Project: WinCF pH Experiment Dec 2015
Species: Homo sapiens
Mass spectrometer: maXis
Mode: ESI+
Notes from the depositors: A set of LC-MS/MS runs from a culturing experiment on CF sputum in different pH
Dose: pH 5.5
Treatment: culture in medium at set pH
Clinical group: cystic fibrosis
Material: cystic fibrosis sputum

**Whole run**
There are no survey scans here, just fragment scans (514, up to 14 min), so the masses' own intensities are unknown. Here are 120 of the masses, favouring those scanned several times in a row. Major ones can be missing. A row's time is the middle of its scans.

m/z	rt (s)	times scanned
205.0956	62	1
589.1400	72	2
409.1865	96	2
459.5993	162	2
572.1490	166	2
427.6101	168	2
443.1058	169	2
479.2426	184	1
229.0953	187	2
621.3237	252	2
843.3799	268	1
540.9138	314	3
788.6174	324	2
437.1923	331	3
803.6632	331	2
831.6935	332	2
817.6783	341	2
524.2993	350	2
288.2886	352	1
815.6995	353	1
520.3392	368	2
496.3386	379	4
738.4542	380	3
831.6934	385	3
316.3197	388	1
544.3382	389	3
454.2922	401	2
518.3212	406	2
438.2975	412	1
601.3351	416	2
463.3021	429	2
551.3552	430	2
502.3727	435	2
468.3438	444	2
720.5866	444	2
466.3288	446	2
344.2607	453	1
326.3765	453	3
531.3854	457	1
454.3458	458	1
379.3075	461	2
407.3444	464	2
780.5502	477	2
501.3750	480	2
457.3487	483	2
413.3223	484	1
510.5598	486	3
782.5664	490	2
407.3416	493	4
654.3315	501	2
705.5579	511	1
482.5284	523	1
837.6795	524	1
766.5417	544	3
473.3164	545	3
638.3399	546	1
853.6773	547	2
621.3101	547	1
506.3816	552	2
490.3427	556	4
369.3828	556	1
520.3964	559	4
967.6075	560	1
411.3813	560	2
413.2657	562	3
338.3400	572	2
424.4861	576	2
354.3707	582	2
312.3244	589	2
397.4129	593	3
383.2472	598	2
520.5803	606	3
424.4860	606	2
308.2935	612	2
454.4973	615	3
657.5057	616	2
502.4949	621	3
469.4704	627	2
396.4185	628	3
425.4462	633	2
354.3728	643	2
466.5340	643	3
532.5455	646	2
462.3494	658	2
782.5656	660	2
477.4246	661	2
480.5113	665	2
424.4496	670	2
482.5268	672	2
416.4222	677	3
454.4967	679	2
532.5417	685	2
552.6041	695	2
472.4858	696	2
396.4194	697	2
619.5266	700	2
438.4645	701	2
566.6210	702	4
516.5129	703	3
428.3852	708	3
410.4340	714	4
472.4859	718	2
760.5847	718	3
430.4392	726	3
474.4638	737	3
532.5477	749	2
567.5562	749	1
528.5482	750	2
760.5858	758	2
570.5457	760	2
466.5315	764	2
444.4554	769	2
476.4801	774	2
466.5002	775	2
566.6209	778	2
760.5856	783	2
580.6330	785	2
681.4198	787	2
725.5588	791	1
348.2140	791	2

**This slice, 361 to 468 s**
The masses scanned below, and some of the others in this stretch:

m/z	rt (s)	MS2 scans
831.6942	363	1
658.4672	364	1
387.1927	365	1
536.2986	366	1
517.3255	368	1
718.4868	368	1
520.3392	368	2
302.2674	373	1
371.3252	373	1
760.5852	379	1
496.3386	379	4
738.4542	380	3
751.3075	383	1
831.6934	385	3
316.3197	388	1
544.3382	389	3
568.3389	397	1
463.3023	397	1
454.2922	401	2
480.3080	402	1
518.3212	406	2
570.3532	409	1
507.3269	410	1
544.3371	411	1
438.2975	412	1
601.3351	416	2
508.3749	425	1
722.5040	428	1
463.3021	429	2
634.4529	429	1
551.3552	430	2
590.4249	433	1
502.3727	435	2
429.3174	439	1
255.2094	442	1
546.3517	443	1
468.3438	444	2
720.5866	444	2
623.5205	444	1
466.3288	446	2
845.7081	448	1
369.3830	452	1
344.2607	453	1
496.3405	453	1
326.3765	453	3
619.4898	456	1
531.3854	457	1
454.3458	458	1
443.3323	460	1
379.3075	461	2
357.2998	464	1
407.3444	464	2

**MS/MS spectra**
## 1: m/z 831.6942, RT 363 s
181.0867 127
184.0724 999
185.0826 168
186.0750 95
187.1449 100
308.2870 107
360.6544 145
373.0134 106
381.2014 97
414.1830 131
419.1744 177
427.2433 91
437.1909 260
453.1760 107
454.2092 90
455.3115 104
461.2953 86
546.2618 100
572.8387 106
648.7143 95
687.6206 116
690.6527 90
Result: Best ion formula, uncertain: C47H96N2O7P+. A better scan would help confirm this.

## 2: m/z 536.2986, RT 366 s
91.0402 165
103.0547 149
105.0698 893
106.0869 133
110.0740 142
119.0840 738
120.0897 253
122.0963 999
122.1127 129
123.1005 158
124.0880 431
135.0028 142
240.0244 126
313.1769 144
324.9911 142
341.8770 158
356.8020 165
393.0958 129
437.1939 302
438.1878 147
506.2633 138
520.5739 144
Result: Fragments with one fitting formula: 122.0963 C8H12N+, 106.0869 C4H12NO2+, 105.0698 C8H9+, 103.0547 C8H7+.

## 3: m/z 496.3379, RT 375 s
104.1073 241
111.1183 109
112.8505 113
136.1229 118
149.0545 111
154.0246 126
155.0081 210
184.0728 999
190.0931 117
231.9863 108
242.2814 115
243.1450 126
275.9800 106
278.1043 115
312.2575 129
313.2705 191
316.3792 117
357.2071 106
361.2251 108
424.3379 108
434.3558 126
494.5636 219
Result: Level 3: LPC 16:0 | C24H50NO7P | [M+H]+.
Assigned peaks:
  104.1073 C5H14NO+
  154.0246 C7H6O4+•
  184.0728 C5H15NO4P+
  313.2705 C19H37O3+

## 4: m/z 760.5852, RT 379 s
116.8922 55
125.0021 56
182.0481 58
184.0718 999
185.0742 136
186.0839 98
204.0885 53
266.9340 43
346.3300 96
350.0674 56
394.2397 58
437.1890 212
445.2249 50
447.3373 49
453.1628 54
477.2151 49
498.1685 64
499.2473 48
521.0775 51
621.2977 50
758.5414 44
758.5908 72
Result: Tentatively the lipid PC 34:1 (C42H82NO8P, [M+H]+). Estimated probability 0.62.
Assigned peaks:
  184.0718 C5H15NO4P+
  346.3300 C20H44NO3+

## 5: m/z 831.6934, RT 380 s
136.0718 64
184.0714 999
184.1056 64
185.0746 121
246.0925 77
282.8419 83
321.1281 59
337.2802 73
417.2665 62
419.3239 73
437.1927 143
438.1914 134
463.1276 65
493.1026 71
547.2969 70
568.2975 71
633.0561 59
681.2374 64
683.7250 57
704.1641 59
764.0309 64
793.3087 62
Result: Probably SM 42:0;O4, C47H97N2O8P, as [M+H-H2O]+. A better scan would help confirm this. Estimated probability 0.70.
Assigned peaks:
  184.0714 C5H15NO4P+

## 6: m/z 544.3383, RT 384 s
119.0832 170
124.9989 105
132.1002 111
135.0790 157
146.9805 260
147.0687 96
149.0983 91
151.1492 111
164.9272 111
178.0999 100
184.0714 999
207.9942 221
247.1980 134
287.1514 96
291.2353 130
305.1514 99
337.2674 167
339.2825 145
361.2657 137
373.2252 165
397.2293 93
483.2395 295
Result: Best ion formula, uncertain: C28H51NO7P+. A better scan would help confirm this.

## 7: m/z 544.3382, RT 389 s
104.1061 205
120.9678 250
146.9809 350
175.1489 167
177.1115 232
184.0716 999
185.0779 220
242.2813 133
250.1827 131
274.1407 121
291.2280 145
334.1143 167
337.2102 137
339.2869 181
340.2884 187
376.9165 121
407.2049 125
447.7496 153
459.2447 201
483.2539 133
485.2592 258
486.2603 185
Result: Likely formula C28H50NO7P ([M+H]+, ion C28H51NO7P+). A better scan would help confirm this. Estimated probability 0.74.
Assigned peaks:
  104.1061 C5H14NO+
  120.9678 C2H2O4P+
  184.0716 C5H15NO4P+
  274.1407 C9H25NO6P+
  334.1143 C14H23O7P+•
  337.2102 C16H34O5P+
  339.2869 C21H39O3+
  486.2603 C24H41NO7P+

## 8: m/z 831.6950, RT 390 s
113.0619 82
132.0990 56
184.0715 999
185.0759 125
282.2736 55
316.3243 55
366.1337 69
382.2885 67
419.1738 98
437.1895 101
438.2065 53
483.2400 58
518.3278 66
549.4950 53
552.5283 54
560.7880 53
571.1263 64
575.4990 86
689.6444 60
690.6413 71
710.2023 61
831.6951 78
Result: Tentatively the lipid SM 42:1;O3 (C47H95N2O7P, [M+H]+). A better scan would help confirm this. Estimated probability 0.63.
Assigned peaks:
  184.0715 C5H15NO4P+
  831.6951 C47H96N2O7P+ precursor

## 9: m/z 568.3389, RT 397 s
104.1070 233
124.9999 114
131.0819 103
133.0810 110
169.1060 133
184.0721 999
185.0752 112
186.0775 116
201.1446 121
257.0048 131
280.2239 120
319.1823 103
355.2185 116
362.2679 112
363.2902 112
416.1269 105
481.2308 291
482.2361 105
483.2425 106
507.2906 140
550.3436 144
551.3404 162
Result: LPC 22:6, C30H50NO7P, [M+H]+; lysophosphatidylcholine by its class-specific fragments. Double-bond position and branching are not determined.
Assigned peaks:
  104.1070 C5H14NO+
  124.9999 C2H6O4P+
  184.0721 C5H15NO4P+
  362.2679 C22H36NO3+
  481.2308 C25H38O7P+

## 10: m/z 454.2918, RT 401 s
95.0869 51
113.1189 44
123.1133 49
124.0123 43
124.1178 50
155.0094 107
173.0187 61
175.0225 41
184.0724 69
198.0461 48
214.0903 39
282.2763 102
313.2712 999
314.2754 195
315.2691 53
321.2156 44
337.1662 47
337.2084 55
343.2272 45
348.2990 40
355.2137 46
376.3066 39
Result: Ion formula C21H45NO7P+; adduct and structure open. Estimated probability 0.98.
Assigned peaks:
  155.0094 C3H8O5P+
  184.0724 C5H15NO4P+
  282.2763 C18H36NO+
  313.2712 C19H37O3+
  321.2156 C16H34O4P+

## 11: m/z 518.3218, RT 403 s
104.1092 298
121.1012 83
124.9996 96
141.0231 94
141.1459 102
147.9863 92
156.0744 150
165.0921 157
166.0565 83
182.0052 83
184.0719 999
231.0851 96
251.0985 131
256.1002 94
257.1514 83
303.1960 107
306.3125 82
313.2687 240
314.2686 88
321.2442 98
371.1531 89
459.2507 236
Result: Tentatively the lipid LPC 18:3 (C26H48NO7P, [M+H]+). Estimated probability 0.58.
Assigned peaks:
  121.1012 C9H13+
  124.9996 C2H6O4P+
  184.0719 C5H15NO4P+
  306.3125 C21H40N+
  314.2686 C18H36NO3+
  459.2507 C23H40O7P+

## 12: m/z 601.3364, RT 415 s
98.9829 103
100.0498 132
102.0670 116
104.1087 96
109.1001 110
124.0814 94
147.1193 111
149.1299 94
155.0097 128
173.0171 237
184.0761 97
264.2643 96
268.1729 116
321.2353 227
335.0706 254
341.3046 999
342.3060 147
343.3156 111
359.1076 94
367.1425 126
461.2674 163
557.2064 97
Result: No confident match or formula.

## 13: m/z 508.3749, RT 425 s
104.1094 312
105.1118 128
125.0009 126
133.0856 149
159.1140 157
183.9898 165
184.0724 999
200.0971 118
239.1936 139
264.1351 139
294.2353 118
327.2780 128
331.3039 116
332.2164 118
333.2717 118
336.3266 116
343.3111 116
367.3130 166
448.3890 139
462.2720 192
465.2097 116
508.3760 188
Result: Best ion formula, uncertain: C26H55NO6P+.

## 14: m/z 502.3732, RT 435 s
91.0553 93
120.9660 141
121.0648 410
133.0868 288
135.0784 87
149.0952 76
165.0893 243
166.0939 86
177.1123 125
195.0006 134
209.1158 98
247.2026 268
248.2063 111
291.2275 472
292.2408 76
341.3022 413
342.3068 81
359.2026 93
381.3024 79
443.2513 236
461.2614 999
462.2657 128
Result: Best ion formula, uncertain: C27H52NO7+. A better scan would help confirm this. Some main peaks are unassigned, so the spectrum may be mixed.

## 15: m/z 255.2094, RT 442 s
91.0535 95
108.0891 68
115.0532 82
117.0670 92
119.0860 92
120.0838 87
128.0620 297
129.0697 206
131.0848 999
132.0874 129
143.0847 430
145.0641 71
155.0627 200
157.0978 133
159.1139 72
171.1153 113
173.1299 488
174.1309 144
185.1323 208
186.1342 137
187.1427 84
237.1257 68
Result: Ion formula C19H27+; adduct and structure open. Estimated probability 0.99.
Assigned peaks:
  91.0535 C7H7+
  115.0532 C9H7+
  119.0860 C9H11+
  128.0620 C10H8+•
  129.0697 C10H9+
  131.0848 C10H11+
  143.0847 C11H11+
  171.1153 C13H15+
  185.1323 C14H17+
Candidates, with the chance of each:
  18-Norabieta-8,11,13-trien-4-ol, CC(C)c1ccc2c(c1)CCC1C(C)(O)CCCC21C as [M+H-H2O]+ 30%
  CC1=CCCC2(C)c3ccc(C(C)C)cc3CCC12 as [M+H]+ (in silico) 6%
  CC1=CCC2(C)c3ccc(C(C)C)cc3CCC2C1 as [M+H]+ 4%
  other 60%

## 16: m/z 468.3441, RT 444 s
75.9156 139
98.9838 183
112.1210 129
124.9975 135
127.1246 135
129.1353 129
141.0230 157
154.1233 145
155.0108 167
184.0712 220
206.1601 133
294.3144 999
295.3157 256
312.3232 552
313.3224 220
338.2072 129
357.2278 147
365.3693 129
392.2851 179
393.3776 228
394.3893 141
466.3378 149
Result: Best ion formula, uncertain: C23H51NO6P+. A better scan would help confirm this.

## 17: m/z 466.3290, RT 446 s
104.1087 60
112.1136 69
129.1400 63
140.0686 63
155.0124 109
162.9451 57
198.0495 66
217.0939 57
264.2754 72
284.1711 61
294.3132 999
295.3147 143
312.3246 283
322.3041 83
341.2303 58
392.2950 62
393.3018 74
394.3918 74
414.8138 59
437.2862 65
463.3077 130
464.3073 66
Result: Tentatively the lipid LPE O-18:1 (C23H48NO6P, [M+H]+). A better scan would help confirm this. Estimated probability 0.53.
Assigned peaks:
  294.3132 C20H40N+
  312.3246 C20H42NO+

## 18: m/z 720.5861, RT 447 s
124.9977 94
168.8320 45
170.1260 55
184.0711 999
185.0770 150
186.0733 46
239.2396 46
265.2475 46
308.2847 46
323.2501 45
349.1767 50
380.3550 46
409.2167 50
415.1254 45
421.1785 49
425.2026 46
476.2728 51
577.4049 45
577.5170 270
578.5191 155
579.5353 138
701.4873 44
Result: Lipid: PC O-32:0 (C40H82NO7P, [M+H]+).
Assigned peaks:
  577.5170 C37H69O4+
  579.5353 C37H71O4+

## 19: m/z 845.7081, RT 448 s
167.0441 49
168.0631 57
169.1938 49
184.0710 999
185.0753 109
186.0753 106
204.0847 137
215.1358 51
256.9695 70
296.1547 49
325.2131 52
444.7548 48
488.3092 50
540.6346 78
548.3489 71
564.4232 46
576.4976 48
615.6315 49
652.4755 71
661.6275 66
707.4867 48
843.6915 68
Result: Best ion formula, uncertain: C48H98N2O7P+. Estimated probability 0.75.
Assigned peaks:
  167.0441 C7H7N2O3+
  169.1938 C12H25+

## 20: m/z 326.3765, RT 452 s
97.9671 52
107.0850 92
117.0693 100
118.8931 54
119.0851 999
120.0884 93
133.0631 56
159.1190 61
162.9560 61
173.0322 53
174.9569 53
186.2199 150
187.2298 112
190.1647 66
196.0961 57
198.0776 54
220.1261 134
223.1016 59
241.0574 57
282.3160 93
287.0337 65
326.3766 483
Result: Best ion formula, uncertain: C22H48N+.

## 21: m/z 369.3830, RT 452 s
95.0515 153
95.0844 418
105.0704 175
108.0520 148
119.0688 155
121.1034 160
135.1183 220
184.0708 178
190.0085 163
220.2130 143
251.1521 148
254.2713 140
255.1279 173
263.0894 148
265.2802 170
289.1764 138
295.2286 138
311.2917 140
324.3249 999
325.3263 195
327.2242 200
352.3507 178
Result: Best ion formula, uncertain: C23H49N2O+. A better scan would help confirm this. Some main peaks are unassigned, so the spectrum may be mixed.

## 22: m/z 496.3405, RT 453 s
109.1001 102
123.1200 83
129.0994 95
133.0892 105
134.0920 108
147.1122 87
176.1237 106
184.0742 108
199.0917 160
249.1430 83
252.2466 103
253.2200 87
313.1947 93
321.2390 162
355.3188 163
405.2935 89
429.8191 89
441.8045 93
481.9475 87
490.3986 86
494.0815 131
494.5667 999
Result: Best ion formula, uncertain: C24H51NO7P+. A better scan would help confirm this.

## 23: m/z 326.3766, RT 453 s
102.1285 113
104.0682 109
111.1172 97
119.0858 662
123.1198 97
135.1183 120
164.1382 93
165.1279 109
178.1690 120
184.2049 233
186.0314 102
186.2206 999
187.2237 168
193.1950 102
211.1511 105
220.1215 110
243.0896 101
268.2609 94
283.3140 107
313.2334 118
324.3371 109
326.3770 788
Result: Ion formula C22H48N+; adduct and structure open.

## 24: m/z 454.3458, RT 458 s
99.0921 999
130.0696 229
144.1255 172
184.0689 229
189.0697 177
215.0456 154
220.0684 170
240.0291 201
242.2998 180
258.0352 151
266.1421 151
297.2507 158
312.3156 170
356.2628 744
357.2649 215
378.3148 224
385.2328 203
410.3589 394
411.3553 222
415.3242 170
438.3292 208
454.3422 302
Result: Mass differences fit CO2 to 410.3589. Fragments with one fitting formula: 99.0921 C5H11N2+.

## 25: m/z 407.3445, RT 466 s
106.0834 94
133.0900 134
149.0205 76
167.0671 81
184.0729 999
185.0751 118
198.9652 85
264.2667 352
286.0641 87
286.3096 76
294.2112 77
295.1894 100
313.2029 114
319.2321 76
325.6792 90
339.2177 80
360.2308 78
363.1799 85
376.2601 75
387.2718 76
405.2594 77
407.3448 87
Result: Not annotated.

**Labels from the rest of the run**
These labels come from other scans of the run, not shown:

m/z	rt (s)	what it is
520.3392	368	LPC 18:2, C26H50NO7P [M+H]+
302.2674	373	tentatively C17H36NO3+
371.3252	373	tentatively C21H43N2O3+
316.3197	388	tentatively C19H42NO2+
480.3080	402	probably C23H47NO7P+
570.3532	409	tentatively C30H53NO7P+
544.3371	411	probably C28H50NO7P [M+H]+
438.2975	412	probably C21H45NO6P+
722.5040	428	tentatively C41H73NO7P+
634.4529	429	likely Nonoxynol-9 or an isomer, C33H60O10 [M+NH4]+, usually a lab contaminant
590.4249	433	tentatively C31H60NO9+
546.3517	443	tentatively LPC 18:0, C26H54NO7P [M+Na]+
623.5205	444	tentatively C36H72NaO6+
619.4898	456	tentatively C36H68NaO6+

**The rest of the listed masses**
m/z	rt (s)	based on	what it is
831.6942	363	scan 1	tentatively C47H96N2O7P+
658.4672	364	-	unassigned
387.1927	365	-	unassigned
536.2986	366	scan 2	unassigned
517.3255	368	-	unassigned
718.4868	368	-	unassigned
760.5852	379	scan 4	tentatively PC 34:1, C42H82NO8P [M+H]+
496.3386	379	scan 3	LPC 16:0, C24H50NO7P [M+H]+
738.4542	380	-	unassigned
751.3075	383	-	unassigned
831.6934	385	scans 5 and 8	likely SM 42:0;O4, C47H97N2O8P [M+H-H2O]+
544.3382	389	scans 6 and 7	probably C28H50NO7P [M+H]+
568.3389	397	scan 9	LPC 22:6, C30H50NO7P [M+H]+
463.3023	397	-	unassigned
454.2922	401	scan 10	C21H45NO7P+
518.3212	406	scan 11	tentatively LPC 18:3, C26H48NO7P [M+H]+
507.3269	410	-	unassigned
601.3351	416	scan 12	unassigned
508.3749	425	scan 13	tentatively C26H55NO6P+
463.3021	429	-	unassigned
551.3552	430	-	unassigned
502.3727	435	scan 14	tentatively C27H52NO7+ (the spectrum may be mixed)
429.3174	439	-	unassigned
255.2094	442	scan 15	C19H27+
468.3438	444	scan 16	tentatively C23H51NO6P+
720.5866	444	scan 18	PC O-32:0, C40H82NO7P [M+H]+
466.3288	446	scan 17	tentatively LPE O-18:1, C23H48NO6P [M+H]+
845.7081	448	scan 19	tentatively C48H98N2O7P+
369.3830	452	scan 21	tentatively C23H49N2O+ (the spectrum may be mixed)
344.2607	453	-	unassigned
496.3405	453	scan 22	tentatively C24H51NO7P+
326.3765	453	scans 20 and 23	tentatively C22H48N+
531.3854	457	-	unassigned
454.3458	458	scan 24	unassigned
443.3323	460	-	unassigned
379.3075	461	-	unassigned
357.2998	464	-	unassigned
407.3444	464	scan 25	unassigned